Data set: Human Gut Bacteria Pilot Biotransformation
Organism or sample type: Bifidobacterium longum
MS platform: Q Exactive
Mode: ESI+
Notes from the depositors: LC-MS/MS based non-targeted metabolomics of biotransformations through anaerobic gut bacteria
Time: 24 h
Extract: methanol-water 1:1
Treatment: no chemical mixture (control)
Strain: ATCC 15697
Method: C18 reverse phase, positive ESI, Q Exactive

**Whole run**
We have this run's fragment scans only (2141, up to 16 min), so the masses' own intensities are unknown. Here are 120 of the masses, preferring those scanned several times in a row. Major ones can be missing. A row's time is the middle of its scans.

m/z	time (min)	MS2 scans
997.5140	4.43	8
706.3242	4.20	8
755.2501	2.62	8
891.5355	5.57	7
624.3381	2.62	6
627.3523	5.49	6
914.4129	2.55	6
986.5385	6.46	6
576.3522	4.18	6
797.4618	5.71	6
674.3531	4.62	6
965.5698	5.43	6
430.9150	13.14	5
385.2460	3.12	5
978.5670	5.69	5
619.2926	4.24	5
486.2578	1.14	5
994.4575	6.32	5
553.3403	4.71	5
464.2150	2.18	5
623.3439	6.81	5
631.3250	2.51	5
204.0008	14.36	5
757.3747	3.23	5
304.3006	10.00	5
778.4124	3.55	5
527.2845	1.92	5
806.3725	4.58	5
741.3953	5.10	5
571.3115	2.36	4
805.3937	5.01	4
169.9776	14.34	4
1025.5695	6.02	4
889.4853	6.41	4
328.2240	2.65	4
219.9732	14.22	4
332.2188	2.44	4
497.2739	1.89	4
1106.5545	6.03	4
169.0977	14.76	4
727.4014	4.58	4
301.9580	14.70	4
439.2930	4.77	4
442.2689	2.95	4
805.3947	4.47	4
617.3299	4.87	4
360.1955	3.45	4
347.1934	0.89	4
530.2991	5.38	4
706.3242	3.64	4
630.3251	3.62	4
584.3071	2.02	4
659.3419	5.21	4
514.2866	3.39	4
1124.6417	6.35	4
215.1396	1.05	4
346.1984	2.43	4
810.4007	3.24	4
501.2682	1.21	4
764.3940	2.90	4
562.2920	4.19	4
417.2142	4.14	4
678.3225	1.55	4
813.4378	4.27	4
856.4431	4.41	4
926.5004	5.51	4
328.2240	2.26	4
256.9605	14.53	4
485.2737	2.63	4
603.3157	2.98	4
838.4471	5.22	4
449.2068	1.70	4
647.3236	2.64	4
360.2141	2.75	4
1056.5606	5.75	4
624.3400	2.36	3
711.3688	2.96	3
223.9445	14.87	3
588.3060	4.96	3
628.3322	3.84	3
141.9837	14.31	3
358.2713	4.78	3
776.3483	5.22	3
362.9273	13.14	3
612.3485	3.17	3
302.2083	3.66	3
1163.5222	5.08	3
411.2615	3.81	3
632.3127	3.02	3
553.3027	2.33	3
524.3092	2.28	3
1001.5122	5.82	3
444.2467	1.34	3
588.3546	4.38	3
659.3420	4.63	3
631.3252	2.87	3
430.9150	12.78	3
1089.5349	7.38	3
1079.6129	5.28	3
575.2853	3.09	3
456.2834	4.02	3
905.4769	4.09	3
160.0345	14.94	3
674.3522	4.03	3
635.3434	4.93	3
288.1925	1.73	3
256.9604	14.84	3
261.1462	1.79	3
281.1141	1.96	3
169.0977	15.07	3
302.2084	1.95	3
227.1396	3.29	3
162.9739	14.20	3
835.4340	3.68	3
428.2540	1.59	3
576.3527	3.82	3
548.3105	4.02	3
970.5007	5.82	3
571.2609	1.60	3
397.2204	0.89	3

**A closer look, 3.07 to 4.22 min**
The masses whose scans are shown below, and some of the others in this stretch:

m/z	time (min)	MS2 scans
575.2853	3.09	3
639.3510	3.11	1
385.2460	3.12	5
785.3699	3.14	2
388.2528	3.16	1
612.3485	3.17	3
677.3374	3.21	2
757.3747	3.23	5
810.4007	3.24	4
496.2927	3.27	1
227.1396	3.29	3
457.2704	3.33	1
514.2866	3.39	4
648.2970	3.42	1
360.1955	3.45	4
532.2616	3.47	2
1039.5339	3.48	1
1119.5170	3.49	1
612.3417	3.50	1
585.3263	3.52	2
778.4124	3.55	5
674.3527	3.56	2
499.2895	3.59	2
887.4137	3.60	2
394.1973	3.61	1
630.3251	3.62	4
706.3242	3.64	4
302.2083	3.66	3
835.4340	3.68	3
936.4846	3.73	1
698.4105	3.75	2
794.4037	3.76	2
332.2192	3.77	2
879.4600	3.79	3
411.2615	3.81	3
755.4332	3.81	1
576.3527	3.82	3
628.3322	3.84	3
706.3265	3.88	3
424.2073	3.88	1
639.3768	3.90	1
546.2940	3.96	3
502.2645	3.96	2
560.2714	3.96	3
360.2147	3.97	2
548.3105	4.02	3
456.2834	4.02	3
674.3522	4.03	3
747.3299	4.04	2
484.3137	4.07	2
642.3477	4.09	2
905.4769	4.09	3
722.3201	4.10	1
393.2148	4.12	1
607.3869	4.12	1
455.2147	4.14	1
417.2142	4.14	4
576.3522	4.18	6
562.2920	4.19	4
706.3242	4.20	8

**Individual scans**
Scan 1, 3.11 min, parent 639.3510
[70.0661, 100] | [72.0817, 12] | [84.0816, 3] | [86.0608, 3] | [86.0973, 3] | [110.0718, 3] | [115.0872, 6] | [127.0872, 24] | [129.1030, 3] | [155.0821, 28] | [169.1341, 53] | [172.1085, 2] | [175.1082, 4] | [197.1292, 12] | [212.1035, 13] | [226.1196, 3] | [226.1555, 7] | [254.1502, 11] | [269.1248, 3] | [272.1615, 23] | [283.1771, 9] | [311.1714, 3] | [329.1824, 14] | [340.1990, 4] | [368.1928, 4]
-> Tentative composition C33H47N6O7+. This spectrum alone may not be enough to confirm it. Confidence 0.60.
Peaks:
  70.0661 C4H8N+
  72.0817 C4H10N+
  115.0872 C5H11N2O+
  127.0872 C6H11N2O+
  155.0821 C7H11N2O2+
  169.1341 C9H17N2O+
  197.1292 C10H17N2O2+
  212.1035 C9H14N3O3+
  226.1555 C11H20N3O2+
  254.1502 C12H20N3O3+
  272.1615 C12H22N3O4+
  329.1824 C14H25N4O5+
  340.1990 C15H26N5O4+

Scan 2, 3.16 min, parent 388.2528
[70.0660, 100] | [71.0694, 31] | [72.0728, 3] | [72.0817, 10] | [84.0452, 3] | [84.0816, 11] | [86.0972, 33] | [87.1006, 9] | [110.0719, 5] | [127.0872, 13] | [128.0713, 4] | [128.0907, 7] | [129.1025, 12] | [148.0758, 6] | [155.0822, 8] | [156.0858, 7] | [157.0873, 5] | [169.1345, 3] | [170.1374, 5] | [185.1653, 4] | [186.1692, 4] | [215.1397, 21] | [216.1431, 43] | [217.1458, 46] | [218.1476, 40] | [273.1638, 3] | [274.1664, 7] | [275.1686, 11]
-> By mass alone: 155.0822 C7H11N2O2+, 129.1025 C6H13N2O+, 127.0872 C6H11N2O+, 110.0719 C5H8N3+, 86.0972 C5H12N+, 84.0816 C5H10N+. No confident formula. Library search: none.

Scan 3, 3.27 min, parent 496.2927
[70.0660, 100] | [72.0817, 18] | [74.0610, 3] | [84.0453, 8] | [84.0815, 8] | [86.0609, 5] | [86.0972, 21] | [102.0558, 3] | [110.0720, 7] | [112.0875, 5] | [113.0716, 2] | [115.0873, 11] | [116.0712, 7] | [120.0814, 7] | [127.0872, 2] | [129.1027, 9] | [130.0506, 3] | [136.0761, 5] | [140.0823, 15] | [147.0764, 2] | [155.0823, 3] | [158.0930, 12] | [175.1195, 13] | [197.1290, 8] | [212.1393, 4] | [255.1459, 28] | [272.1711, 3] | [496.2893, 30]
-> By mass alone: 158.0930 C6H12N3O2+, 140.0823 C6H10N3O+, 129.1027 C6H13N2O+, 120.0814 C8H10N+, 116.0712 C5H10NO2+, 115.0873 C5H11N2O+, 112.0875 C5H10N3+, 110.0720 C5H8N3+, 86.0972 C5H12N+, 84.0815 C5H10N+, 84.0453 C4H6NO+. No confident formula. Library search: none.

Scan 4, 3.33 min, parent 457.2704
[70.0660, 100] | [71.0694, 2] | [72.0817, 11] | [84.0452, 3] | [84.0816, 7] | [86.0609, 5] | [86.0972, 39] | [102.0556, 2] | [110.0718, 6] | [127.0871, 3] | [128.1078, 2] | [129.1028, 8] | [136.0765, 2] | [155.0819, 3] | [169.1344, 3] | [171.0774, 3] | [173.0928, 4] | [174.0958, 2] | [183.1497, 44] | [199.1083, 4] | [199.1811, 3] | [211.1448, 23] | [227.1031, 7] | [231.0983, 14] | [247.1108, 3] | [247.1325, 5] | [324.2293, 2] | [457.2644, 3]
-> By mass alone: 129.1028 C6H13N2O+, 110.0718 C5H8N3+, 86.0972 C5H12N+, 84.0816 C5H10N+. No confident formula. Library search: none.

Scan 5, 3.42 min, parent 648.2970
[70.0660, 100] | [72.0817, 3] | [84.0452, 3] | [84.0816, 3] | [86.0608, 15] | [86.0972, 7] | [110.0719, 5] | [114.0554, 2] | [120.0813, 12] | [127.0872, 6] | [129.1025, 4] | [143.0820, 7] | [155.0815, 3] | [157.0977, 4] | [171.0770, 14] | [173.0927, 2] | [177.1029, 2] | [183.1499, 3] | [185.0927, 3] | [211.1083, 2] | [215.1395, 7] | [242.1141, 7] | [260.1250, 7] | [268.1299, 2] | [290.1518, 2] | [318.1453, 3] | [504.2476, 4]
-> By mass alone: 171.0770 C7H11N2O3+, 143.0820 C6H11N2O2+, 127.0872 C6H11N2O+, 120.0813 C8H10N+, 86.0972 C5H12N+, 86.0608 C4H8NO+. No confident formula. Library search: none.

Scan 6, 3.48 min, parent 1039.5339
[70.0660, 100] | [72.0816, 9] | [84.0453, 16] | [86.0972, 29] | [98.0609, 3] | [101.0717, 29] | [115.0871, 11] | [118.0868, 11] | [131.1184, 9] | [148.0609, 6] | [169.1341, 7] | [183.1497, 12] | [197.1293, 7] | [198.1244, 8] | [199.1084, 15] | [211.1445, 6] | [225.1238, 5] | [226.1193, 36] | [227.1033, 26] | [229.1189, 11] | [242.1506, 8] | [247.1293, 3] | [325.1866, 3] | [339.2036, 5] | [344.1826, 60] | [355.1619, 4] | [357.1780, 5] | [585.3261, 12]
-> By mass alone: 169.1341 C9H17N2O+, 148.0609 C5H10NO4+, 131.1184 C6H15N2O+, 118.0868 C5H12NO2+, 115.0871 C5H11N2O+, 101.0717 C4H9N2O+, 86.0972 C5H12N+, 84.0453 C4H6NO+. No confident formula. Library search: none.

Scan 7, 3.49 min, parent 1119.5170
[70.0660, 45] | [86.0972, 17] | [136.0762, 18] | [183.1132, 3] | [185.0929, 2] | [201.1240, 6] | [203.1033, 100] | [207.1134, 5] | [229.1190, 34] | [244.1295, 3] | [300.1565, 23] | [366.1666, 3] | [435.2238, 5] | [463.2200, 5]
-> By mass alone: 136.0762 C8H10NO+, 86.0972 C5H12N+. No confident formula. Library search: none.

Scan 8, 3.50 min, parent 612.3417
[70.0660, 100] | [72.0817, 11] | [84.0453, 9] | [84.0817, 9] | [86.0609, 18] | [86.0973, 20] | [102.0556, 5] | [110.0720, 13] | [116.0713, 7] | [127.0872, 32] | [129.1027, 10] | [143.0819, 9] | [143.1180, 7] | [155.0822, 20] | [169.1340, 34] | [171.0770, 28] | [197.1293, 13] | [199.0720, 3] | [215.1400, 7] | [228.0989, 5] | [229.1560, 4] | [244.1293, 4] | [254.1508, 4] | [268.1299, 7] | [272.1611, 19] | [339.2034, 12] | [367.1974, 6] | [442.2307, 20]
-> By mass alone: 171.0770 C7H11N2O3+, 169.1340 C9H17N2O+, 155.0822 C7H11N2O2+, 143.1180 C7H15N2O+, 143.0819 C6H11N2O2+, 129.1027 C6H13N2O+, 127.0872 C6H11N2O+, 116.0713 C5H10NO2+, 110.0720 C5H8N3+, 102.0556 C4H8NO2+, 86.0973 C5H12N+, 86.0609 C4H8NO+, 84.0817 C5H10N+, 84.0453 C4H6NO+. No confident formula. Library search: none.

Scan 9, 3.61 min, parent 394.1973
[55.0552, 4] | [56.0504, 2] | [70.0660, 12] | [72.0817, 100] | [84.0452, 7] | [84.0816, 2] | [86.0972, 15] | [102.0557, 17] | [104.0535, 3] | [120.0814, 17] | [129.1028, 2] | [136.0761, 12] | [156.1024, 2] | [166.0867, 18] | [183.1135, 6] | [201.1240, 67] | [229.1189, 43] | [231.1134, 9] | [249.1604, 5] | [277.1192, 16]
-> Likely Val-Glu-Phe, CC(C)C(N)C(=O)NC(CCC(=O)O)C(=O)NC(Cc1ccccc1)C(=O)O or a close isomer (C19H27N3O6, [M+H]+). Confidence 0.71. Likely class: Carboxylic acids and derivatives.
Peaks:
  70.0660 C4H8N+
  72.0817 C4H10N+
  84.0452 C4H6NO+
  86.0972 C5H12N+
  102.0557 C4H8NO2+
  120.0814 C8H10N+
  136.0761 C8H10NO+
  166.0867 C9H12NO2+
  183.1135 C9H15N2O2+
  201.1240 C9H17N2O3+ (loss of C10H11NO3)
  229.1189 C10H17N2O4+ (loss of C9H11NO2)
  231.1134 C13H15N2O2+ (loss of C6H13NO4)
  249.1604 C14H21N2O2+ (loss of C5H7NO4)
  277.1192 C14H17N2O4+ (loss of C5H11NO2)

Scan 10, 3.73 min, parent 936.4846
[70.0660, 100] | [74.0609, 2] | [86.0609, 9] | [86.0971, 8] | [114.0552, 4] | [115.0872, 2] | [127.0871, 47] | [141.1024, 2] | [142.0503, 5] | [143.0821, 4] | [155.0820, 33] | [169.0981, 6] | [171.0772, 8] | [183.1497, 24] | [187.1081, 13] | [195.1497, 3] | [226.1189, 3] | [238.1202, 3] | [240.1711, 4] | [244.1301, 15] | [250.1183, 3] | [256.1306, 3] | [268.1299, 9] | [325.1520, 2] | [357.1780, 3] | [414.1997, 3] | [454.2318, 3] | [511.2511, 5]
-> By mass alone: 171.0772 C7H11N2O3+, 169.0981 C8H13N2O2+, 155.0820 C7H11N2O2+, 127.0871 C6H11N2O+, 86.0971 C5H12N+, 86.0609 C4H8NO+. No confident formula. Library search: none.

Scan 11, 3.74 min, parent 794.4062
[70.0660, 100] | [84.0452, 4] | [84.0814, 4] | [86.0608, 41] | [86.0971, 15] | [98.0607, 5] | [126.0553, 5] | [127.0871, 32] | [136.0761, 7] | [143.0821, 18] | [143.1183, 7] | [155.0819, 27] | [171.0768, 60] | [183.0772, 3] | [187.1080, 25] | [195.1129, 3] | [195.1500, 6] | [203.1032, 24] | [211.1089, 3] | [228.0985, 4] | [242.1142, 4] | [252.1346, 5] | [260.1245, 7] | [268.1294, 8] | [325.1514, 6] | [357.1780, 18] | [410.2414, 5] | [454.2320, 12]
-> By mass alone: 171.0768 C7H11N2O3+, 155.0819 C7H11N2O2+, 143.1183 C7H15N2O+, 143.0821 C6H11N2O2+, 136.0761 C8H10NO+, 127.0871 C6H11N2O+, 86.0971 C5H12N+, 86.0608 C4H8NO+. No confident formula. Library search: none.

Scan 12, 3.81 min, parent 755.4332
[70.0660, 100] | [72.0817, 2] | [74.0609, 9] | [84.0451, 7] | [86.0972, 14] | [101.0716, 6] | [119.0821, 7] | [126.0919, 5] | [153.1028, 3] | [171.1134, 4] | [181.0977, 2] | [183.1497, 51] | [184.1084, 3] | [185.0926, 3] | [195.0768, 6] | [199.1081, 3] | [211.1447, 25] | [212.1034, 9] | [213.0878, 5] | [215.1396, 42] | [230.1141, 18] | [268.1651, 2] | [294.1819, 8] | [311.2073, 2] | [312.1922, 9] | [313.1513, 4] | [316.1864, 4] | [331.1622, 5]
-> By mass alone: 119.0821 C4H11N2O2+, 101.0716 C4H9N2O+, 86.0972 C5H12N+, 84.0451 C4H6NO+. No confident formula. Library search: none.

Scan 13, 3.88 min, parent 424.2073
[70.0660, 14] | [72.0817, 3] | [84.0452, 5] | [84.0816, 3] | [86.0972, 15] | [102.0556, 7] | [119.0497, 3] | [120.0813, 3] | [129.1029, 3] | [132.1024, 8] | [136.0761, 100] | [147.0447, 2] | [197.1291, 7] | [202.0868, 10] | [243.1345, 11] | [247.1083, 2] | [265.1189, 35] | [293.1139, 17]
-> Tentatively Tyr-Glu-Ile, CCC(C)C(NC(=O)C(CCC(=O)O)NC(=O)C(N)Cc1ccc(O)cc1)C(=O)O or a related isomer (C20H29N3O7, [M+H]+). Confidence 0.52.
Structure candidates for C20H29N3O7 [M+H]+, most likely first:
  Tyr-Glu-Ile, CCC(C)C(NC(=O)C(CCC(=O)O)NC(=O)C(N)Cc1ccc(O)cc1)C(=O)O 0.06
  Tyr-Glu-Leu, CC(C)CC(NC(=O)C(CCC(=O)O)NC(=O)C(N)Cc1ccc(O)cc1)C(=O)O 0.05
  none of these 0.89
Peaks:
  70.0660 C4H8N+
  84.0452 C4H6NO+
  86.0972 C5H12N+
  102.0556 C4H8NO2+
  132.1024 C6H14NO2+
  136.0761 C8H10NO+
  197.1291 C10H17N2O2+
  202.0868 C12H12NO2+
  243.1345 C11H19N2O4+ (loss of C9H11NO3)
  265.1189 C13H17N2O4+ (loss of C7H13NO3)
  293.1139 C14H17N2O5+ (loss of C6H13NO2)

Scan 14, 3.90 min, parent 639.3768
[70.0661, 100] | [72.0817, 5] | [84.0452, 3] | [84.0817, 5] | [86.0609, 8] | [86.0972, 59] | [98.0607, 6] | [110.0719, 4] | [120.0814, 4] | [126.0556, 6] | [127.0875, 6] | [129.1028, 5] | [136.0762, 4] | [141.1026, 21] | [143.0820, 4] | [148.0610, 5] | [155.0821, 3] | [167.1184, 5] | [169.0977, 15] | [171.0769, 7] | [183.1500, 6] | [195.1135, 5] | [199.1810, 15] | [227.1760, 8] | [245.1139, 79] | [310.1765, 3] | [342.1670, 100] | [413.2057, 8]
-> By mass alone: 171.0769 C7H11N2O3+, 169.0977 C8H13N2O2+, 141.1026 C7H13N2O+, 127.0875 C6H11N2O+, 126.0556 C6H8NO2+, 98.0607 C5H8NO+, 86.0972 C5H12N+, 86.0609 C4H8NO+. No confident formula. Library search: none.

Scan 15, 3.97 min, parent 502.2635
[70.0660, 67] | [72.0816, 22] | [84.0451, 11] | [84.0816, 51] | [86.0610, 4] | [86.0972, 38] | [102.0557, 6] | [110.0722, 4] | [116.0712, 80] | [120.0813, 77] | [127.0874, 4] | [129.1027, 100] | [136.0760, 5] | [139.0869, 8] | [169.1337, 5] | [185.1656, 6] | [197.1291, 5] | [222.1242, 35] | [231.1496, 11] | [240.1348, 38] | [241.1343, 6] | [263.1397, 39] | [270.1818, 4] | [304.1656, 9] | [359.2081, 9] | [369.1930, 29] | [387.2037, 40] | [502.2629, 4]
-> By mass alone: 139.0869 C7H11N2O+, 129.1027 C6H13N2O+, 120.0813 C8H10N+, 116.0712 C5H10NO2+, 102.0557 C4H8NO2+, 86.0972 C5H12N+, 84.0816 C5H10N+, 84.0451 C4H6NO+. No confident formula. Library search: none.

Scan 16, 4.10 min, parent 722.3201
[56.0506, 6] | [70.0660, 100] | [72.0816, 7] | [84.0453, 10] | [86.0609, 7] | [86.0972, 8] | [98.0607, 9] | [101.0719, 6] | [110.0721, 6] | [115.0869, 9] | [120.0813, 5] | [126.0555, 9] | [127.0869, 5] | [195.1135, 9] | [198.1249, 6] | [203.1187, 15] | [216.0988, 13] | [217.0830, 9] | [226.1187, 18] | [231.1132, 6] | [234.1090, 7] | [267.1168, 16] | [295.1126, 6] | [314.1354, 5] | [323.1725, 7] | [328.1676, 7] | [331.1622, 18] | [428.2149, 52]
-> Ion C32H48N7O10S+, likely [M+H]+ of C32H47N7O10S; structure open. Confidence 0.87.
Structure candidates for C32H47N7O10S [M+H]+, most likely first:
  CS(=O)CCC(N)C(=O)NC(Cc1ccccc1)C(=O)N1CCCC1C(=O)N1CCCC1C(=O)NC(CCC(N)=O)C(=O)NC(CO)C(=O)O (in silico) 0.19
  none of these 0.81
Peaks:
  56.0506 C3H6N+
  70.0660 C4H8N+
  72.0816 C4H10N+
  84.0453 C4H6NO+
  86.0609 C4H8NO+
  86.0972 C5H12N+
  98.0607 C5H8NO+
  101.0719 C4H9N2O+
  110.0721 C5H8N3+
  115.0869 C5H11N2O+
  120.0813 C8H10N+
  126.0555 C6H8NO2+
  127.0869 C6H11N2O+
  195.1135 C10H15N2O2+
  198.1249 C9H16N3O2+
  203.1187 C12H15N2O+
  216.0988 C8H14N3O4+
  217.0830 C8H13N2O5+
  226.1187 C10H16N3O3+
  231.1132 C13H15N2O2+
  234.1090 C8H16N3O5+
  267.1168 C13H19N2O2S+
  314.1354 C13H20N3O6+
  323.1725 C15H23N4O4+
  428.2149 C18H30N5O7+

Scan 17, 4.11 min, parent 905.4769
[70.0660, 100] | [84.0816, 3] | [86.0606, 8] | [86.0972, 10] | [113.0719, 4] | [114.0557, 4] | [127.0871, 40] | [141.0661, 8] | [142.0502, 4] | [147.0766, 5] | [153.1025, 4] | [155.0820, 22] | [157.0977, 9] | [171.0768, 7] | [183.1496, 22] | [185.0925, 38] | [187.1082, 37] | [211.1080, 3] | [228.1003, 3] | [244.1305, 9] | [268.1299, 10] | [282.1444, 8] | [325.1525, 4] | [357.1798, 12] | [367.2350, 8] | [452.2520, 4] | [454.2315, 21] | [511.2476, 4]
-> Tentative composition C46H65N8O11+. This spectrum alone may not be enough to confirm it. Confidence 0.51.
Structure candidates for C46H64N8O11 [M+H]+, most likely first:
  CC(NC(=O)C(NC(=O)C(N)Cc1ccccc1)C(C)C)C(=O)N1CCCC1C(=O)NC(Cc1ccccc1)C(=O)N1CCCC1C(=O)NC(CCC(=O)O)C(=O)NC(C(=O)O)C(C)C 0.28
  none of these 0.72
Peaks:
  70.0660 C4H8N+
  86.0606 C4H8NO+
  86.0972 C5H12N+
  113.0719 C5H9N2O+
  114.0557 C5H8NO2+
  127.0871 C6H11N2O+
  141.0661 C6H9N2O2+
  147.0766 C5H11N2O3+
  155.0820 C7H11N2O2+
  157.0977 C7H13N2O2+
  171.0768 C7H11N2O3+
  183.1496 C10H19N2O+
  185.0925 C8H13N2O3+
  187.1082 C8H15N2O3+
  268.1299 C12H18N3O4+
  357.1798 C16H21N8O2+

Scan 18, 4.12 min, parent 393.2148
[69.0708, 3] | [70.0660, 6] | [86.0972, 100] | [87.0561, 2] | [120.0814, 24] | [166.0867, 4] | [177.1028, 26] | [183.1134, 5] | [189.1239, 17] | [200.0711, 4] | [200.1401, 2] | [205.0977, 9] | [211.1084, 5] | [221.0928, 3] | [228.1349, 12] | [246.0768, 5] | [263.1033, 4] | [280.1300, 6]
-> Tentatively Leu-Asn-Phe, CC(C)CC(N)C(=O)NC(CC(N)=O)C(=O)NC(Cc1ccccc1)C(=O)O or a related isomer (C19H28N4O5, [M+H]+). Confidence 0.52. Likely class: Polypeptides.
Structure candidates for C19H28N4O5 [M+H]+, most likely first:
  Leu-Asn-Phe, CC(C)CC(N)C(=O)NC(CC(N)=O)C(=O)NC(Cc1ccccc1)C(=O)O 0.30
  Ile-Asn-Phe, CCC(C)C(N)C(=O)NC(CC(N)=O)C(=O)NC(Cc1ccccc1)C(=O)O 0.10
  none of these 0.60
Peaks:
  70.0660 C4H8N+
  86.0972 C5H12N+
  120.0814 C8H10N+
  177.1028 C10H13N2O+
  183.1134 C9H15N2O2+
  189.1239 C8H17N2O3+
  205.0977 C11H13N2O2+ (loss of C8H16N2O3)
  211.1084 C10H15N2O3+ (loss of C9H14N2O2)
  228.1349 C10H18N3O3+ (loss of C9H11NO2)
  246.0768 C13H12NO4+ (loss of C6H17N3O)
  263.1033 C13H15N2O4+ (loss of C6H14N2O)
  280.1300 C13H18N3O4+ (loss of C6H11NO)

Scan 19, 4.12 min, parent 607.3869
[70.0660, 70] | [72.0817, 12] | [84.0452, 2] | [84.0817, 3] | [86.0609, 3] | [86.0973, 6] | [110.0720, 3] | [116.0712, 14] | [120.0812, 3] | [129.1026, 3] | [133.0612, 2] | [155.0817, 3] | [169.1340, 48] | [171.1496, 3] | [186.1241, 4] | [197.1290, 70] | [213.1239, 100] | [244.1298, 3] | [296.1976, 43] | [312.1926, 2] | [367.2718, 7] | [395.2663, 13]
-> By mass alone: 169.1340 C9H17N2O+, 116.0712 C5H10NO2+, 86.0973 C5H12N+. No confident formula. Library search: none.

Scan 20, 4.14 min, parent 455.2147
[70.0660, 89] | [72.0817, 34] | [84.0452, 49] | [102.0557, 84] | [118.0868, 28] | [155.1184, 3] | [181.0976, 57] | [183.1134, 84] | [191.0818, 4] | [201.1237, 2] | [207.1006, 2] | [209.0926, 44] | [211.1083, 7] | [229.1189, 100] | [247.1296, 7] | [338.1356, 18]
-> Ion C20H31N4O8+, likely [M+H]+ of C20H30N4O8; structure open. Confidence 0.87.
Structure candidates for C20H32N4O9 [M+H-H2O]+, most likely first:
  CC(C)C(NC(=O)C(CCC(=O)O)NC(=O)C1CCCN1C(=O)C(N)CCC(=O)O)C(=O)O (in silico) 0.10
  none of these 0.90
Peaks:
  70.0660 C4H8N+
  72.0817 C4H10N+
  84.0452 C4H6NO+
  102.0557 C4H8NO2+
  118.0868 C5H12NO2+
  181.0976 C9H13N2O2+
  183.1134 C9H15N2O2+
  191.0818 C10H11N2O2+
  209.0926 C10H13N2O3+
  211.1083 C10H15N2O3+
  229.1189 C10H17N2O4+
  247.1296 C10H19N2O5+
  338.1356 C15H20N3O6+ (loss of C5H11NO2)

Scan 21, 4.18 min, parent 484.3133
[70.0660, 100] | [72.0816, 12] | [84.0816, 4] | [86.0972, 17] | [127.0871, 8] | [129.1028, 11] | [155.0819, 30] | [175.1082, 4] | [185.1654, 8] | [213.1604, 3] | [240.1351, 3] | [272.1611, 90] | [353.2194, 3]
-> Tentative composition C23H42N5O6+. A better scan would help confirm this. Confidence 0.64.
Structure candidates for C23H41N5O6 [M+H]+, most likely first:
  CC(C)CC(NC(=O)C(N)C(C)C)C(=O)NCC(=O)N1CCCC1C(=O)NC(C(=O)O)C(C)C 0.25
  none of these 0.75
Peaks:
  70.0660 C4H8N+
  72.0816 C4H10N+
  86.0972 C5H12N+
  127.0871 C6H11N2O+
  129.1028 C6H13N2O+
  155.0819 C7H11N2O2+
  175.1082 C7H15N2O3+
  185.1654 C10H21N2O+
  272.1611 C12H22N3O4+

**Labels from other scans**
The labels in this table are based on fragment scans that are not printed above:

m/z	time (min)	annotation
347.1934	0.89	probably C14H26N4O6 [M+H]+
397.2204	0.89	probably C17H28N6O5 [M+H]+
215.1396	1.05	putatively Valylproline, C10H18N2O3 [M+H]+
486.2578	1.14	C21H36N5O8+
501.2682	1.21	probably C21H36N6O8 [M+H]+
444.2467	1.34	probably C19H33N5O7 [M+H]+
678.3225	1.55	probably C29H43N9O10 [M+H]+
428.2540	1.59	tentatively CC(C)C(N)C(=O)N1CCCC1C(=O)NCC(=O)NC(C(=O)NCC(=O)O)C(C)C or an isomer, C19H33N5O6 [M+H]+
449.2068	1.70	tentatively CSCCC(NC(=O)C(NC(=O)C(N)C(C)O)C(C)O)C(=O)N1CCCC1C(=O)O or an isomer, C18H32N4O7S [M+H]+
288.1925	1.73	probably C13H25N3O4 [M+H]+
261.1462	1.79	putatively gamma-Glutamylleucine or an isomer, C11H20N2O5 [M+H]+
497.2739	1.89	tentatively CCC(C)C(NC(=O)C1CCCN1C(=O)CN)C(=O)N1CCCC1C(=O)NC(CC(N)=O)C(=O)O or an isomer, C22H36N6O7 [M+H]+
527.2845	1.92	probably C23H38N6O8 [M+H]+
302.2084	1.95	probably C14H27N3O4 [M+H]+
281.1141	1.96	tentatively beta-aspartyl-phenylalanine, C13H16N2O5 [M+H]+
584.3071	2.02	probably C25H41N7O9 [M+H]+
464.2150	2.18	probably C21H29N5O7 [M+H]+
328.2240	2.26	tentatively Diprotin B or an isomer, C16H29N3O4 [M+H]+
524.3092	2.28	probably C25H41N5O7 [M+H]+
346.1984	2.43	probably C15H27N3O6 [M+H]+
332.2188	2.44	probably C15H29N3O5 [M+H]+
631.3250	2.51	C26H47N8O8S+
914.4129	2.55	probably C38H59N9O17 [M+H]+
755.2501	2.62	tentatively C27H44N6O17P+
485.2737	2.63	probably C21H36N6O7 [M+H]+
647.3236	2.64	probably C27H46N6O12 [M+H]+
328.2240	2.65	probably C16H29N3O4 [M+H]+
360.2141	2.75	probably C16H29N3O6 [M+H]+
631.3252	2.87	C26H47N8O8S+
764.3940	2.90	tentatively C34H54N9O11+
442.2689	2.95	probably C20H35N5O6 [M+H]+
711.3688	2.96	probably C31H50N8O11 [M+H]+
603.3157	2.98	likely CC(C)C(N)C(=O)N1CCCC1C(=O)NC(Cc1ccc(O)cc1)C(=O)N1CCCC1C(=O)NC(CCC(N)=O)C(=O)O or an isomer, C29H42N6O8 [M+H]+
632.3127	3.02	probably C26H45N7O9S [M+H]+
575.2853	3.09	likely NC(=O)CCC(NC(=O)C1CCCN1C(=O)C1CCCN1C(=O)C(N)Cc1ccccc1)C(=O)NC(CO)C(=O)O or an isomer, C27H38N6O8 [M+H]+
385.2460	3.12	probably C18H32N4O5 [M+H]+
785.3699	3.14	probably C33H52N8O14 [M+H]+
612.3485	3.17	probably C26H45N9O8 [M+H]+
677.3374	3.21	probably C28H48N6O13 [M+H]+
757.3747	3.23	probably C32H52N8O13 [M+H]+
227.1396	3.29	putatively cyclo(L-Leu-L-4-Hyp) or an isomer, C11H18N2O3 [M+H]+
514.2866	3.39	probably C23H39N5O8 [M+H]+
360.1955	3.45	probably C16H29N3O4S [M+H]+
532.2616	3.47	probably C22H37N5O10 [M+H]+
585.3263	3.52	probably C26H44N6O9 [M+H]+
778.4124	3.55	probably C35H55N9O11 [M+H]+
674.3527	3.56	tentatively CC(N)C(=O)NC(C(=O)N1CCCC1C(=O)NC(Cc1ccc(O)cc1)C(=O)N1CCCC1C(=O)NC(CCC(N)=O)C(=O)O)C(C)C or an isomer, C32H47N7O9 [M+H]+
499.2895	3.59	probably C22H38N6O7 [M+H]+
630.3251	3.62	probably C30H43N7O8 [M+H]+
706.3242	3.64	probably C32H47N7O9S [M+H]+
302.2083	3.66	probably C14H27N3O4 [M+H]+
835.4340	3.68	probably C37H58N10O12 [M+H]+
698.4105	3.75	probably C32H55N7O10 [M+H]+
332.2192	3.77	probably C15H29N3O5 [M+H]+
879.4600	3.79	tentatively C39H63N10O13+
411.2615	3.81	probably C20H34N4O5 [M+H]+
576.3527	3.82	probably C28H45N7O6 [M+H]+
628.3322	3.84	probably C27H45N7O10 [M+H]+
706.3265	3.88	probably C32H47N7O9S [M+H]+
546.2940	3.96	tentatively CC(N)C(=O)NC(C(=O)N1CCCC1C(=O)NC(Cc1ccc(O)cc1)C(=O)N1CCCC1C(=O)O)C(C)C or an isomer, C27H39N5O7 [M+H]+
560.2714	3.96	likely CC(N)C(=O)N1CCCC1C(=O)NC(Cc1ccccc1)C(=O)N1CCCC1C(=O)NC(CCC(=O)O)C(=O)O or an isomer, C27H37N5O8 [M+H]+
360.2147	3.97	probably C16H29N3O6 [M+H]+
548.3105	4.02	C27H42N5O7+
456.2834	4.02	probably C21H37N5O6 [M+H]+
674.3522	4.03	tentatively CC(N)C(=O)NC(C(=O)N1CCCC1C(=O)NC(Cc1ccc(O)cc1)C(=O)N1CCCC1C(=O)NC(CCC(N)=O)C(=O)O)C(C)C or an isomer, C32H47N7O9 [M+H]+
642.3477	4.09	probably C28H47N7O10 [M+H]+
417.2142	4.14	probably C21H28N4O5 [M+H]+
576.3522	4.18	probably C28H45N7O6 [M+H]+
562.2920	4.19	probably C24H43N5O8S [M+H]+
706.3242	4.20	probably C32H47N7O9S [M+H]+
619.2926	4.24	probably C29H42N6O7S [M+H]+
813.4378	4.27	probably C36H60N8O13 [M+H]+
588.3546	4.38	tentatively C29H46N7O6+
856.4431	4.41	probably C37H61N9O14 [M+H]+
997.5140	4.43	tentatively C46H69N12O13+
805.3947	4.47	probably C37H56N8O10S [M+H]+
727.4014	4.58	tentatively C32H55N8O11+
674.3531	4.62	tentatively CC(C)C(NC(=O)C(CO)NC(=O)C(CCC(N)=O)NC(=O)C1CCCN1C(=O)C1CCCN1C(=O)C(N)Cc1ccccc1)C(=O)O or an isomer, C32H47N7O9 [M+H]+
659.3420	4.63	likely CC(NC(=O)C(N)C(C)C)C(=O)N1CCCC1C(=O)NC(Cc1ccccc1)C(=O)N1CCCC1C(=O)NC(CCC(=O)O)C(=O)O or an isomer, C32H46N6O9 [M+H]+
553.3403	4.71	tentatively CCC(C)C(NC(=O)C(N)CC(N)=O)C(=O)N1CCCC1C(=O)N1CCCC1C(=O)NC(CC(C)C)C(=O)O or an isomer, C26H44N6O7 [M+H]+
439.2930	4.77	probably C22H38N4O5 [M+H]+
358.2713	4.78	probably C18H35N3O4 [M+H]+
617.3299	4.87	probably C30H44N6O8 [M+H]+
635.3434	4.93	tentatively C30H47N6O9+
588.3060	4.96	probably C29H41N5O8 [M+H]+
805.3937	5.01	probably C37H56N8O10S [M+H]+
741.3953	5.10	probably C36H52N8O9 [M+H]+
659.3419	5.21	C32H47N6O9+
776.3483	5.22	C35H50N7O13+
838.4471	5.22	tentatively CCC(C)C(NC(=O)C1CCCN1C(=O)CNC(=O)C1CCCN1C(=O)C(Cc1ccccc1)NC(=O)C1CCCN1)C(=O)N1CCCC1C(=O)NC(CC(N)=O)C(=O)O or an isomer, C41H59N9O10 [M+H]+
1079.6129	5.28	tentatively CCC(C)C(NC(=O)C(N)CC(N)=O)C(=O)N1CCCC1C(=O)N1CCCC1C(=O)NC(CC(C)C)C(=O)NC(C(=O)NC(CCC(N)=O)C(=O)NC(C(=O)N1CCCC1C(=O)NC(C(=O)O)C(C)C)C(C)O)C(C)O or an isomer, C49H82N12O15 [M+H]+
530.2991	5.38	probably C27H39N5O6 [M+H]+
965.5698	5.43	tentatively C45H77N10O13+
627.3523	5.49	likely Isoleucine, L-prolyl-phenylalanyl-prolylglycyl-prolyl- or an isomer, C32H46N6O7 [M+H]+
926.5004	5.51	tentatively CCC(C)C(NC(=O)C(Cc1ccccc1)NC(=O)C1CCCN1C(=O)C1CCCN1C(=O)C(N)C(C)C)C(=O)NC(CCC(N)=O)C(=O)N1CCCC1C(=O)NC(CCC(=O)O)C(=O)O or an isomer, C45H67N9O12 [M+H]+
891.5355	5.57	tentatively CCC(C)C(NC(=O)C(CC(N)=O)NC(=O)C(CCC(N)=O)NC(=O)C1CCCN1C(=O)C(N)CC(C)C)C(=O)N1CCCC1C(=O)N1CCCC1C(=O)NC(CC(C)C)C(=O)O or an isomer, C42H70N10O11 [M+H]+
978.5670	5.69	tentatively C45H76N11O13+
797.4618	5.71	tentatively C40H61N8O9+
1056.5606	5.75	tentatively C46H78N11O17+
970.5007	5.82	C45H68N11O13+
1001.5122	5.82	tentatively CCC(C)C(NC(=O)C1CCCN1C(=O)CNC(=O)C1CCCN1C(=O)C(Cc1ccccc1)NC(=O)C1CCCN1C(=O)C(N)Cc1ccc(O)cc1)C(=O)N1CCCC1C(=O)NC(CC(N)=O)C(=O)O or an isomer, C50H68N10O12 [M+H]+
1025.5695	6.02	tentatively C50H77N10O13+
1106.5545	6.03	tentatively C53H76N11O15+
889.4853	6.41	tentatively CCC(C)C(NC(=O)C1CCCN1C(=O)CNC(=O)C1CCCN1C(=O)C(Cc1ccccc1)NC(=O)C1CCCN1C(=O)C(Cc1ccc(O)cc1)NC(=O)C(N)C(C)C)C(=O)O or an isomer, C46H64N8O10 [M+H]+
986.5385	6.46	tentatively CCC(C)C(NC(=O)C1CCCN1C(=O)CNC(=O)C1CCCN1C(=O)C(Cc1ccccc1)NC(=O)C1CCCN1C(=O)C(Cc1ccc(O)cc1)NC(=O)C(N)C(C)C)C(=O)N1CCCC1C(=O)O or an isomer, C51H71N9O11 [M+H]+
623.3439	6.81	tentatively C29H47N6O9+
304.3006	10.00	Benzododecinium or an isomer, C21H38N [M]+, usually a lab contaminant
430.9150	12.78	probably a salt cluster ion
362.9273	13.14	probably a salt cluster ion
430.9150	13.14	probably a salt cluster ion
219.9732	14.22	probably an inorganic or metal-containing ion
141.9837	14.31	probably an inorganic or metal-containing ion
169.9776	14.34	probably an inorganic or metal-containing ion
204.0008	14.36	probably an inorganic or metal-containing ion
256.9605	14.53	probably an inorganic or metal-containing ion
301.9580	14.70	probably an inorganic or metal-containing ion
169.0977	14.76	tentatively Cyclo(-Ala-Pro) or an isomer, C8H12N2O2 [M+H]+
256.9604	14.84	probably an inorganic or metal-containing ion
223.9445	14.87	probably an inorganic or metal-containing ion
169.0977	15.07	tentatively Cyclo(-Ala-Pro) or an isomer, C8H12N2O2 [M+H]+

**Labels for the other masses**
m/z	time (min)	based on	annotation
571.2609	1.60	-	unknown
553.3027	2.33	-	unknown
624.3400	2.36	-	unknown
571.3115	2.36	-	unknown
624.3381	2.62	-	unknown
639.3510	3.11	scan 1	tentatively C33H47N6O7+
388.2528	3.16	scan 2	unknown
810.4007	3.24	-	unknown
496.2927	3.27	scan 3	unknown
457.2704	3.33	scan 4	unknown
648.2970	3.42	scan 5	unknown
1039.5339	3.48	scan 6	unknown
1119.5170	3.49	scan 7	unknown
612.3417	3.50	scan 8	unknown
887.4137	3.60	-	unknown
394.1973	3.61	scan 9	likely Val-Glu-Phe or an isomer, C19H27N3O6 [M+H]+
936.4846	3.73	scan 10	unknown
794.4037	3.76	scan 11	unknown
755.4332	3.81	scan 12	unknown
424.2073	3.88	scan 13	tentatively Tyr-Glu-Ile or an isomer, C20H29N3O7 [M+H]+
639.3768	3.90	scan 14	unknown
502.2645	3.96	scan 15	unknown
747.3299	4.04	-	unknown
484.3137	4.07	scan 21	tentatively C23H42N5O6+
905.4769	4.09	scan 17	tentatively C46H65N8O11+
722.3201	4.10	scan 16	probably C32H47N7O10S [M+H]+
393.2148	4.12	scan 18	tentatively Leu-Asn-Phe or an isomer, C19H28N4O5 [M+H]+
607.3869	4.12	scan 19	unknown
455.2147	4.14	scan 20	probably C20H30N4O8 [M+H]+
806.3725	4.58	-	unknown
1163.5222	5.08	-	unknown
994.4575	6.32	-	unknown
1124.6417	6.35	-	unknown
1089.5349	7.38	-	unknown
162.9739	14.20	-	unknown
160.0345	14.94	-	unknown